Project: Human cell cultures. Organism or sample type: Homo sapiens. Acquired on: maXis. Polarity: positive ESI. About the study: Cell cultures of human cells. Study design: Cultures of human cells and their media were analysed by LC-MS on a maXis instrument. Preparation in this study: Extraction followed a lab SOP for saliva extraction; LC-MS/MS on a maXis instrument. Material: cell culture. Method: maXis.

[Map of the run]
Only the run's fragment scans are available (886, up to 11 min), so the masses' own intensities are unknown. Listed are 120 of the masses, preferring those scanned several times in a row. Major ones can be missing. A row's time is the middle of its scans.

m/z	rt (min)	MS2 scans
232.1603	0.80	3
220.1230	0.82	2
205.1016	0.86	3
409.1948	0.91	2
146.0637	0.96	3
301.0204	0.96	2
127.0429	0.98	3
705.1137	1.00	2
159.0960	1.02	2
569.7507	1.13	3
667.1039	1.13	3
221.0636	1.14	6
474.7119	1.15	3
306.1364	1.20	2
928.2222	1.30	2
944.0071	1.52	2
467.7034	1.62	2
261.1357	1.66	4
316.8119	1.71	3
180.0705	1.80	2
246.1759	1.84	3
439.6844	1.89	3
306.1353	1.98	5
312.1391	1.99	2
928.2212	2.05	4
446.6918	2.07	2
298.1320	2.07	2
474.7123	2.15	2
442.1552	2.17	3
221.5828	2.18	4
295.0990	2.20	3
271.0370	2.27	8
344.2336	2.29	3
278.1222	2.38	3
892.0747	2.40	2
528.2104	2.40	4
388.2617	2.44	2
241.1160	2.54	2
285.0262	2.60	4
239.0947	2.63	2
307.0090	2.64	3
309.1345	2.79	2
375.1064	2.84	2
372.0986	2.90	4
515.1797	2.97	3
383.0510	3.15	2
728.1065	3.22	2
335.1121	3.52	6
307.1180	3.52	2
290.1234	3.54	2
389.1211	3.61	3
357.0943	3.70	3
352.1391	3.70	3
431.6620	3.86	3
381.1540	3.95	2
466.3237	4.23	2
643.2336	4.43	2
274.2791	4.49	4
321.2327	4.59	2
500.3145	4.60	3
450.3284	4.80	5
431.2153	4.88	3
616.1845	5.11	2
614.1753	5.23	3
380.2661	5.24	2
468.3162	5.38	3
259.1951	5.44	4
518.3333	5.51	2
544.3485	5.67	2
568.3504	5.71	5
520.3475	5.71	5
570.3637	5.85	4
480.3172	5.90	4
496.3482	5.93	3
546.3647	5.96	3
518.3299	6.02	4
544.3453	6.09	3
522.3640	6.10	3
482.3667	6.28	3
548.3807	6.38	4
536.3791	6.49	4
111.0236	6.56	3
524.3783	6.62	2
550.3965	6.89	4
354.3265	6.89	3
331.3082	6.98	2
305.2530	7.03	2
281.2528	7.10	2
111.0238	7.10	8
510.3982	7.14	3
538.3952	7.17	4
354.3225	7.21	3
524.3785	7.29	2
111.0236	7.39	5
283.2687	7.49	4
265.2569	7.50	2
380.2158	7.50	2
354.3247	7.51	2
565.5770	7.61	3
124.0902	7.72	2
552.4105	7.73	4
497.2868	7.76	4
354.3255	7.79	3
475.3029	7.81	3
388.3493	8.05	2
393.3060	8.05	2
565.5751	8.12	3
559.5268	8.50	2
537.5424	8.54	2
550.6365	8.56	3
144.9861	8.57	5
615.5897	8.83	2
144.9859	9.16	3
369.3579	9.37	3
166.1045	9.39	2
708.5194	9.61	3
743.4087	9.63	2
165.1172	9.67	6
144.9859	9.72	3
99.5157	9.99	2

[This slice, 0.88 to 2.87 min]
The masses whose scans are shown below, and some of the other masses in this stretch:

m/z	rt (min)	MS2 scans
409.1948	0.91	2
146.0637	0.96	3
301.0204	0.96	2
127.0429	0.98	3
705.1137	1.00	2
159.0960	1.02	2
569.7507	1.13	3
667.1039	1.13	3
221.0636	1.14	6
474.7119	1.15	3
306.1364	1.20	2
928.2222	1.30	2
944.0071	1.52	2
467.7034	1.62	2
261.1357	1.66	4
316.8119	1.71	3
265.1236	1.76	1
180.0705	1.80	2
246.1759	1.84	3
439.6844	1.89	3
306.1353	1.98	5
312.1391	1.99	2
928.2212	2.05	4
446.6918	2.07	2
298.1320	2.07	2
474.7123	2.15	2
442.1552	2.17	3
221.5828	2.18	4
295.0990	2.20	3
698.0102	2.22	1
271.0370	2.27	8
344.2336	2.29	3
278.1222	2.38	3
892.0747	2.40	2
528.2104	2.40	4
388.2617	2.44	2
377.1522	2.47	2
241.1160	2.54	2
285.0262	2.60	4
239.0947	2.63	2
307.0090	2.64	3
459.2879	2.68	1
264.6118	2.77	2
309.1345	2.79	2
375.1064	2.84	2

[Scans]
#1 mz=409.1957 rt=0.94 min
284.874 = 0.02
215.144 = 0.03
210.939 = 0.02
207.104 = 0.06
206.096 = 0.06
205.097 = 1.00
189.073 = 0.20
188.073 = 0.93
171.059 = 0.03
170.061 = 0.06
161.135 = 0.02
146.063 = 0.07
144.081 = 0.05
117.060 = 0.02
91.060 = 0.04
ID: Ion formula C22H25N4O4+; adduct and structure open. Likely class: Indoles and derivatives.
Peaks:
144.081 C10H10N+
170.061 C11H8NO+
188.073 C11H10NO2+
205.097 C11H13N2O2+

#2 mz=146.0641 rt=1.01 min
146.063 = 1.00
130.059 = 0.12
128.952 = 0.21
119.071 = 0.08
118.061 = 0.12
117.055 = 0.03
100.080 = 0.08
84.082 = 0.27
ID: By mass alone: 84.082 C5H10N+. Often a marker: 84.082 (lysine or pipecolate immonium); isomers are possible.

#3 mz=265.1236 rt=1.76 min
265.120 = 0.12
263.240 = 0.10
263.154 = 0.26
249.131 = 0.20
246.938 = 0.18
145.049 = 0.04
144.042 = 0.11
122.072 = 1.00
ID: Formula candidates: C18H17O2+, score 0.69.

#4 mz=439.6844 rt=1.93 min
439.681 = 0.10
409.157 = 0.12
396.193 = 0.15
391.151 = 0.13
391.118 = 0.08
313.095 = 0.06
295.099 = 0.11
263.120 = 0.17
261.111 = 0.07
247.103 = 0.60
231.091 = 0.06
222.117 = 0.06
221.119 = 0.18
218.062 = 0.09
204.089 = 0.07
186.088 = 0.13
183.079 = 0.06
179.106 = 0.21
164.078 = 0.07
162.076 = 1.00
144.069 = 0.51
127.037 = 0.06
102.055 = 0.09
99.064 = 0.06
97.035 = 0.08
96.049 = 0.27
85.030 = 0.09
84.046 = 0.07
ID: By mass alone: 102.055 C4H8NO2+, 85.030 C4H5O2+, 84.046 C4H6NO+.

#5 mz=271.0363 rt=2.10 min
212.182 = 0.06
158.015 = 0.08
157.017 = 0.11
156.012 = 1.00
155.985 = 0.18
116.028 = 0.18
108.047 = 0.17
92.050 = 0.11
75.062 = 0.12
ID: Best structure, with high confidence: sulfamethizole, Cc1nnc(NS(=O)(=O)c2ccc(N)cc2)s1 (C9H10N4O2S2, [M+H]+).
Chance of each structure for C9H10N4O2S2 [M+H]+:
0.91 sulfamethizole, Cc1nnc(NS(=O)(=O)c2ccc(N)cc2)s1
0.09 not listed
Peaks:
92.050 C6H6N+ (piece *c1ccc(N)cc1)
116.028 C3H6N3S+
156.012 C6H6NO2S+ (piece *S(=O)(=O)c1ccc(N)cc1)

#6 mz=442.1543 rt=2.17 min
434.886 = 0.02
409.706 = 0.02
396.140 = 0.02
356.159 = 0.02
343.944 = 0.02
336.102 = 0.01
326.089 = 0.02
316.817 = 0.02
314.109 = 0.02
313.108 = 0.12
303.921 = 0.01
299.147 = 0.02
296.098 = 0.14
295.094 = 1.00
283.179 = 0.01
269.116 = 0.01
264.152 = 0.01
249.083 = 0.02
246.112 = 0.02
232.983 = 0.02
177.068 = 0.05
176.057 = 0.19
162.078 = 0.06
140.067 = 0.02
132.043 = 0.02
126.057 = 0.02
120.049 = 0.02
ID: Best structure, with high confidence: folic acid, Nc1nc(=O)c2nc(CNc3ccc(C(=O)NC(CCC(=O)O)C(=O)O)cc3)cnc2[nH]1 (C19H19N7O6, [M+H]+). Likely class: Carboxylic acids and derivatives.
Chance of each structure for C19H19N7O6 [M+H]+:
0.98 folic acid, Nc1nc(=O)c2nc(CNc3ccc(C(=O)NC(CCC(=O)O)C(=O)O)cc3)cnc2[nH]1
0.02 not listed
Peaks:
177.068 C9H9N2O2+

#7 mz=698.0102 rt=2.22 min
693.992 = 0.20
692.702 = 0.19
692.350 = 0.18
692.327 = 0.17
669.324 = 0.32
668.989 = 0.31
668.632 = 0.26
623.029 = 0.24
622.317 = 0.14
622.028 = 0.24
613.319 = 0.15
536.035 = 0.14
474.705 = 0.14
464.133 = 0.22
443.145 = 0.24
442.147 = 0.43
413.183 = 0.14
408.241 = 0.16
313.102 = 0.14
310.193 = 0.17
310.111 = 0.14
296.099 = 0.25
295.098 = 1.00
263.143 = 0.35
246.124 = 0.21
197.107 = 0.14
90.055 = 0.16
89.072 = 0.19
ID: By mass alone: 90.055 C3H8NO2+, 89.072 C3H9N2O+.

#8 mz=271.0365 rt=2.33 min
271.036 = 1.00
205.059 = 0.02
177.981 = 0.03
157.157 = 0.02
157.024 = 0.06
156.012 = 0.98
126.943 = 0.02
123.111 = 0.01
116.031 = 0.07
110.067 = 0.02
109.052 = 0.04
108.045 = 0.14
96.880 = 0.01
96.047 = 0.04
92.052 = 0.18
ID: Best structure, with high confidence: sulfamethizole, Cc1nnc(NS(=O)(=O)c2ccc(N)cc2)s1 (C9H10N4O2S2, [M+H]+). Likely class: Benzene and substituted derivatives.
Chance of each structure for C9H10N4O2S2 [M+H]+:
0.92 sulfamethizole, Cc1nnc(NS(=O)(=O)c2ccc(N)cc2)s1
0.08 not listed
Peaks:
108.045 C6H6NO+
156.012 C6H6NO2S+ (piece *S(=O)(=O)c1ccc(N)cc1)
271.036 C9H11N4O2S2+ precursor

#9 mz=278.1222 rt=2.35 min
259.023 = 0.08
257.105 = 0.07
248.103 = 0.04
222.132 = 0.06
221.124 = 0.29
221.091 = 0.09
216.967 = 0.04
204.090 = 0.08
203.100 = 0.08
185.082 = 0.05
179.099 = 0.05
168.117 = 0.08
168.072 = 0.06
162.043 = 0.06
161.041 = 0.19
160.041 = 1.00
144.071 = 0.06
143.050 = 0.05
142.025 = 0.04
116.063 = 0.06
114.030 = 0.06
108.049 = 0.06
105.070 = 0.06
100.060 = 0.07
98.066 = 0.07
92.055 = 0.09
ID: Formula candidates: C15H20NO2S+, score 0.26.

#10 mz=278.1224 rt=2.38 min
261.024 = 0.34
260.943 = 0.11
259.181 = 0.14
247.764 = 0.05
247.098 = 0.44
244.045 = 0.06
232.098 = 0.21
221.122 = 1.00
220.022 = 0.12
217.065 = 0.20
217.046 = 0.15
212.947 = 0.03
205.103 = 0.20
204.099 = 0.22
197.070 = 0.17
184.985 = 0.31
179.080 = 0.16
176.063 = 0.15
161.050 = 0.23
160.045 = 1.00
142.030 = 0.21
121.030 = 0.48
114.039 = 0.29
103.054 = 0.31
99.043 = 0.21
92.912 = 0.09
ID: Formula candidates: C15H20NO2S+, score 0.24.

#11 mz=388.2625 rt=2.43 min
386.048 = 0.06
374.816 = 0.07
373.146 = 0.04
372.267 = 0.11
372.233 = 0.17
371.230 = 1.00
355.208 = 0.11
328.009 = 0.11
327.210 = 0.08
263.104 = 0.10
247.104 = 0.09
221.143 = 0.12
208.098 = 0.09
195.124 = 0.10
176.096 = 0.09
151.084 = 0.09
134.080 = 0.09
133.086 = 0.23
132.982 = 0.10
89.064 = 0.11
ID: Ion formula probably C17H34N5O5+. The call may need more than this one scan.
Peaks:
208.098 C11H14NO3+
247.104 C8H15N4O5+
371.230 C17H31N4O5+

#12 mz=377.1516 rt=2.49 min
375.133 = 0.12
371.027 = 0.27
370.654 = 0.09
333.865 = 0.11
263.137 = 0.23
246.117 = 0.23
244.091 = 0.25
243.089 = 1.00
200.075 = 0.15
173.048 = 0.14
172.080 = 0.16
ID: Ion formula probably C17H21N4O6+. A better scan would help confirm this.

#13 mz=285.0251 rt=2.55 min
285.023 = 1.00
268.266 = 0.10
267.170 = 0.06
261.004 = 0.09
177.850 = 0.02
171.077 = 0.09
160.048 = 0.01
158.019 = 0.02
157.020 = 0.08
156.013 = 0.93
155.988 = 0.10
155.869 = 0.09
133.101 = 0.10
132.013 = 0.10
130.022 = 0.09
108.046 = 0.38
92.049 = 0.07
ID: Tentatively Sulfaclozine, Nc1ccc(S(=O)(=O)Nc2cncc(Cl)n2)cc1 or a related isomer (C10H9ClN4O2S, [M+H]+). Likely class: Benzene and substituted derivatives.
Chance of each structure for C10H9ClN4O2S [M+H]+:
0.34 Sulfaclozine, Nc1ccc(S(=O)(=O)Nc2cncc(Cl)n2)cc1
0.18 Sulfachloropyridazine, Nc1ccc(S(=O)(=O)Nc2ccc(Cl)nn2)cc1
0.48 not listed
Peaks:
92.049 C6H6N+
108.046 C6H6NO+
132.013 C4H6NO2S+
156.013 C6H6NO2S+
285.023 C10H10ClN4O2S+ precursor

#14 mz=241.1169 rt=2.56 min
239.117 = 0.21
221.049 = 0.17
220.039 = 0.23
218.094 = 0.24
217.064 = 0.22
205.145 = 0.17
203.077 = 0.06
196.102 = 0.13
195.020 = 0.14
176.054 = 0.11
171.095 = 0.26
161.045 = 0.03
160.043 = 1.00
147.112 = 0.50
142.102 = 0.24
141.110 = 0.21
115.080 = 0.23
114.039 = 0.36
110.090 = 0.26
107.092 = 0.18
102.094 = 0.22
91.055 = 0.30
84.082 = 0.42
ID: By mass alone: 147.112 C6H15N2O2+, 84.082 C5H10N+. Often a marker: 84.082 (lysine or pipecolate immonium); isomers are possible.

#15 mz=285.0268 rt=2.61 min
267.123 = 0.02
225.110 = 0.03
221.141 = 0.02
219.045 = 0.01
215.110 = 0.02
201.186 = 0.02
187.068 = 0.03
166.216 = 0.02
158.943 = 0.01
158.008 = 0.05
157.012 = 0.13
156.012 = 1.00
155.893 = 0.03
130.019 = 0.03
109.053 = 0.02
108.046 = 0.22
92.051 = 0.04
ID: Likely Sulfachloropyridazine, Nc1ccc(S(=O)(=O)Nc2ccc(Cl)nn2)cc1 (C10H9ClN4O2S, [M+H]+). Likely class: Benzene and substituted derivatives.
Chance of each structure for C10H9ClN4O2S [M+H]+:
0.89 Sulfachloropyridazine, Nc1ccc(S(=O)(=O)Nc2ccc(Cl)nn2)cc1
0.04 Sulfaclozine, Nc1ccc(S(=O)(=O)Nc2cncc(Cl)n2)cc1
0.07 not listed
Peaks:
92.051 C6H6N+ (piece *c1ccc(N)cc1)
108.046 C6H6NO+
156.012 C6H6NO2S+ (piece *S(=O)(=O)c1ccc(N)cc1)

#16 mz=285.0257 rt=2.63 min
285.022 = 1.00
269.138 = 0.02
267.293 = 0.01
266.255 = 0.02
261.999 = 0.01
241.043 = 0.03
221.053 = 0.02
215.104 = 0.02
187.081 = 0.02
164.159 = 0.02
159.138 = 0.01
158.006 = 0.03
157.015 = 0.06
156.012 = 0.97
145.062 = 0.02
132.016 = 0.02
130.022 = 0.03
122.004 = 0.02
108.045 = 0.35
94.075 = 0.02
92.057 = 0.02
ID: Likely Sulfachloropyridazine, Nc1ccc(S(=O)(=O)Nc2ccc(Cl)nn2)cc1 (C10H9ClN4O2S, [M+H]+). Likely class: Benzene and substituted derivatives.
Chance of each structure for C10H9ClN4O2S [M+H]+:
0.78 Sulfachloropyridazine, Nc1ccc(S(=O)(=O)Nc2ccc(Cl)nn2)cc1
0.11 Sulfaclozine, Nc1ccc(S(=O)(=O)Nc2cncc(Cl)n2)cc1
0.11 not listed
Peaks:
108.045 C6H6NO+
156.012 C6H6NO2S+ (piece *S(=O)(=O)c1ccc(N)cc1)
285.022 C10H10ClN4O2S+ precursor

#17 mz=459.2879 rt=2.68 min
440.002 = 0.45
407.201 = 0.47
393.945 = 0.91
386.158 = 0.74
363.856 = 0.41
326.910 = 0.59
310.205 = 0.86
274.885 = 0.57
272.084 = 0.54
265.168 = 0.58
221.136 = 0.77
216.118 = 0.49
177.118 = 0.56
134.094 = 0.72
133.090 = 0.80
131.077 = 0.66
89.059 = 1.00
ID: Ion formula probably C20H43O11+. A better scan would help confirm this.

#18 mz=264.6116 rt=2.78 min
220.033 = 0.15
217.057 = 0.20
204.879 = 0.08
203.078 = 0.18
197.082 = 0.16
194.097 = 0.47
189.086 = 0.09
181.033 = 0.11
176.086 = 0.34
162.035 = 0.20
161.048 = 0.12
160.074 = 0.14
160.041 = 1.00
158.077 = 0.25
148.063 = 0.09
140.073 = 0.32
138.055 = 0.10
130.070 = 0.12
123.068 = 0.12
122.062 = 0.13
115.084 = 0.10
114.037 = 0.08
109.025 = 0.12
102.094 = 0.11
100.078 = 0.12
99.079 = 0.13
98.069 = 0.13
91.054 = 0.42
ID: Unassigned.

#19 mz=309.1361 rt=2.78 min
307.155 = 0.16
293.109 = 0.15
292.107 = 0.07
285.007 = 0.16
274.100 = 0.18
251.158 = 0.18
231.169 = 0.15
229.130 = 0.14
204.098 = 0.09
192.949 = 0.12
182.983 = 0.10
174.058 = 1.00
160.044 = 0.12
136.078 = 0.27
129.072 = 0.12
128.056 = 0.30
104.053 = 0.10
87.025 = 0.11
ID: Losses from the precursor: H2O + NH3 to 274.100, C6H12O6 to 129.072.

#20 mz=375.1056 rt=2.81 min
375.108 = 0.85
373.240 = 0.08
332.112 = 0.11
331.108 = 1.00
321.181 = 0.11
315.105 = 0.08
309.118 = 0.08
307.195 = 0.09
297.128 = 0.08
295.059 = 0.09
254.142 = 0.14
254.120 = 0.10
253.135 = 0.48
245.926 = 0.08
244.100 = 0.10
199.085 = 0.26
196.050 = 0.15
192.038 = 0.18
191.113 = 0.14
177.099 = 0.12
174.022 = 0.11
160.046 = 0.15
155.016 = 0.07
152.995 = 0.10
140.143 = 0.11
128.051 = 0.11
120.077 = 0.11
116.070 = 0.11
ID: By mass alone: 140.143 C9H18N+, 116.070 C5H10NO2+.

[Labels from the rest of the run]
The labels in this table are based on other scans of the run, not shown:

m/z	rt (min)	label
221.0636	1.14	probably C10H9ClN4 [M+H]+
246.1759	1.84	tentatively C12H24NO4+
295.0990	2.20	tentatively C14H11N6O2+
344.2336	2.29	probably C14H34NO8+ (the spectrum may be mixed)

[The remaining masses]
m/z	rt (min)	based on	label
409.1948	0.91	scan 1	C22H25N4O4+
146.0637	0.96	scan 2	not assigned
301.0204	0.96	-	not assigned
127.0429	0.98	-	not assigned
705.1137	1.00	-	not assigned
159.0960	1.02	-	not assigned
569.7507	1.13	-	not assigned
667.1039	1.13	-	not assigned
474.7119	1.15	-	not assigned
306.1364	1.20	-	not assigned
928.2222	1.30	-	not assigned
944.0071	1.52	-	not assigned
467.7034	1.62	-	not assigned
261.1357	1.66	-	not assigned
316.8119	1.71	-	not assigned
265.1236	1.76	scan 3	not assigned
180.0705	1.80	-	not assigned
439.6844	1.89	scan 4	not assigned
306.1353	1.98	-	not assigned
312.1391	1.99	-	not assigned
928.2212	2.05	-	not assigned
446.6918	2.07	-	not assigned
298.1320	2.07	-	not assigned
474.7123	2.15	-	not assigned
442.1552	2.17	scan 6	folic acid, C19H19N7O6 [M+H]+
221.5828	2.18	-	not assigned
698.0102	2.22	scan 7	not assigned
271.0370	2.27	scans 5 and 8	sulfamethizole, C9H10N4O2S2 [M+H]+, often an added standard
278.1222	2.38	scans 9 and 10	not assigned
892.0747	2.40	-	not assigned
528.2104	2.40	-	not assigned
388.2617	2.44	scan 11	tentatively C17H34N5O5+
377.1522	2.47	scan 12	tentatively C17H21N4O6+
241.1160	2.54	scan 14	not assigned
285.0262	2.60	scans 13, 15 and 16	likely Sulfachloropyridazine, C10H9ClN4O2S [M+H]+, often an added standard
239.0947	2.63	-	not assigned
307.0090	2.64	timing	probably [M+Na]+ of the molecule that gives 285.0262 (likely Sulfachloropyridazine), often an added standard
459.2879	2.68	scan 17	tentatively C20H43O11+
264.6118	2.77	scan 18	not assigned
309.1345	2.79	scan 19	not assigned
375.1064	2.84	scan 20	not assigned

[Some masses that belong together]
- At 2.60 min, 2 masses probably come from one molecule, likely Sulfachloropyridazine (C10H9ClN4O2S), often an added standard: 285.0262 [M+H]+ and 307.0090 [M+Na]+.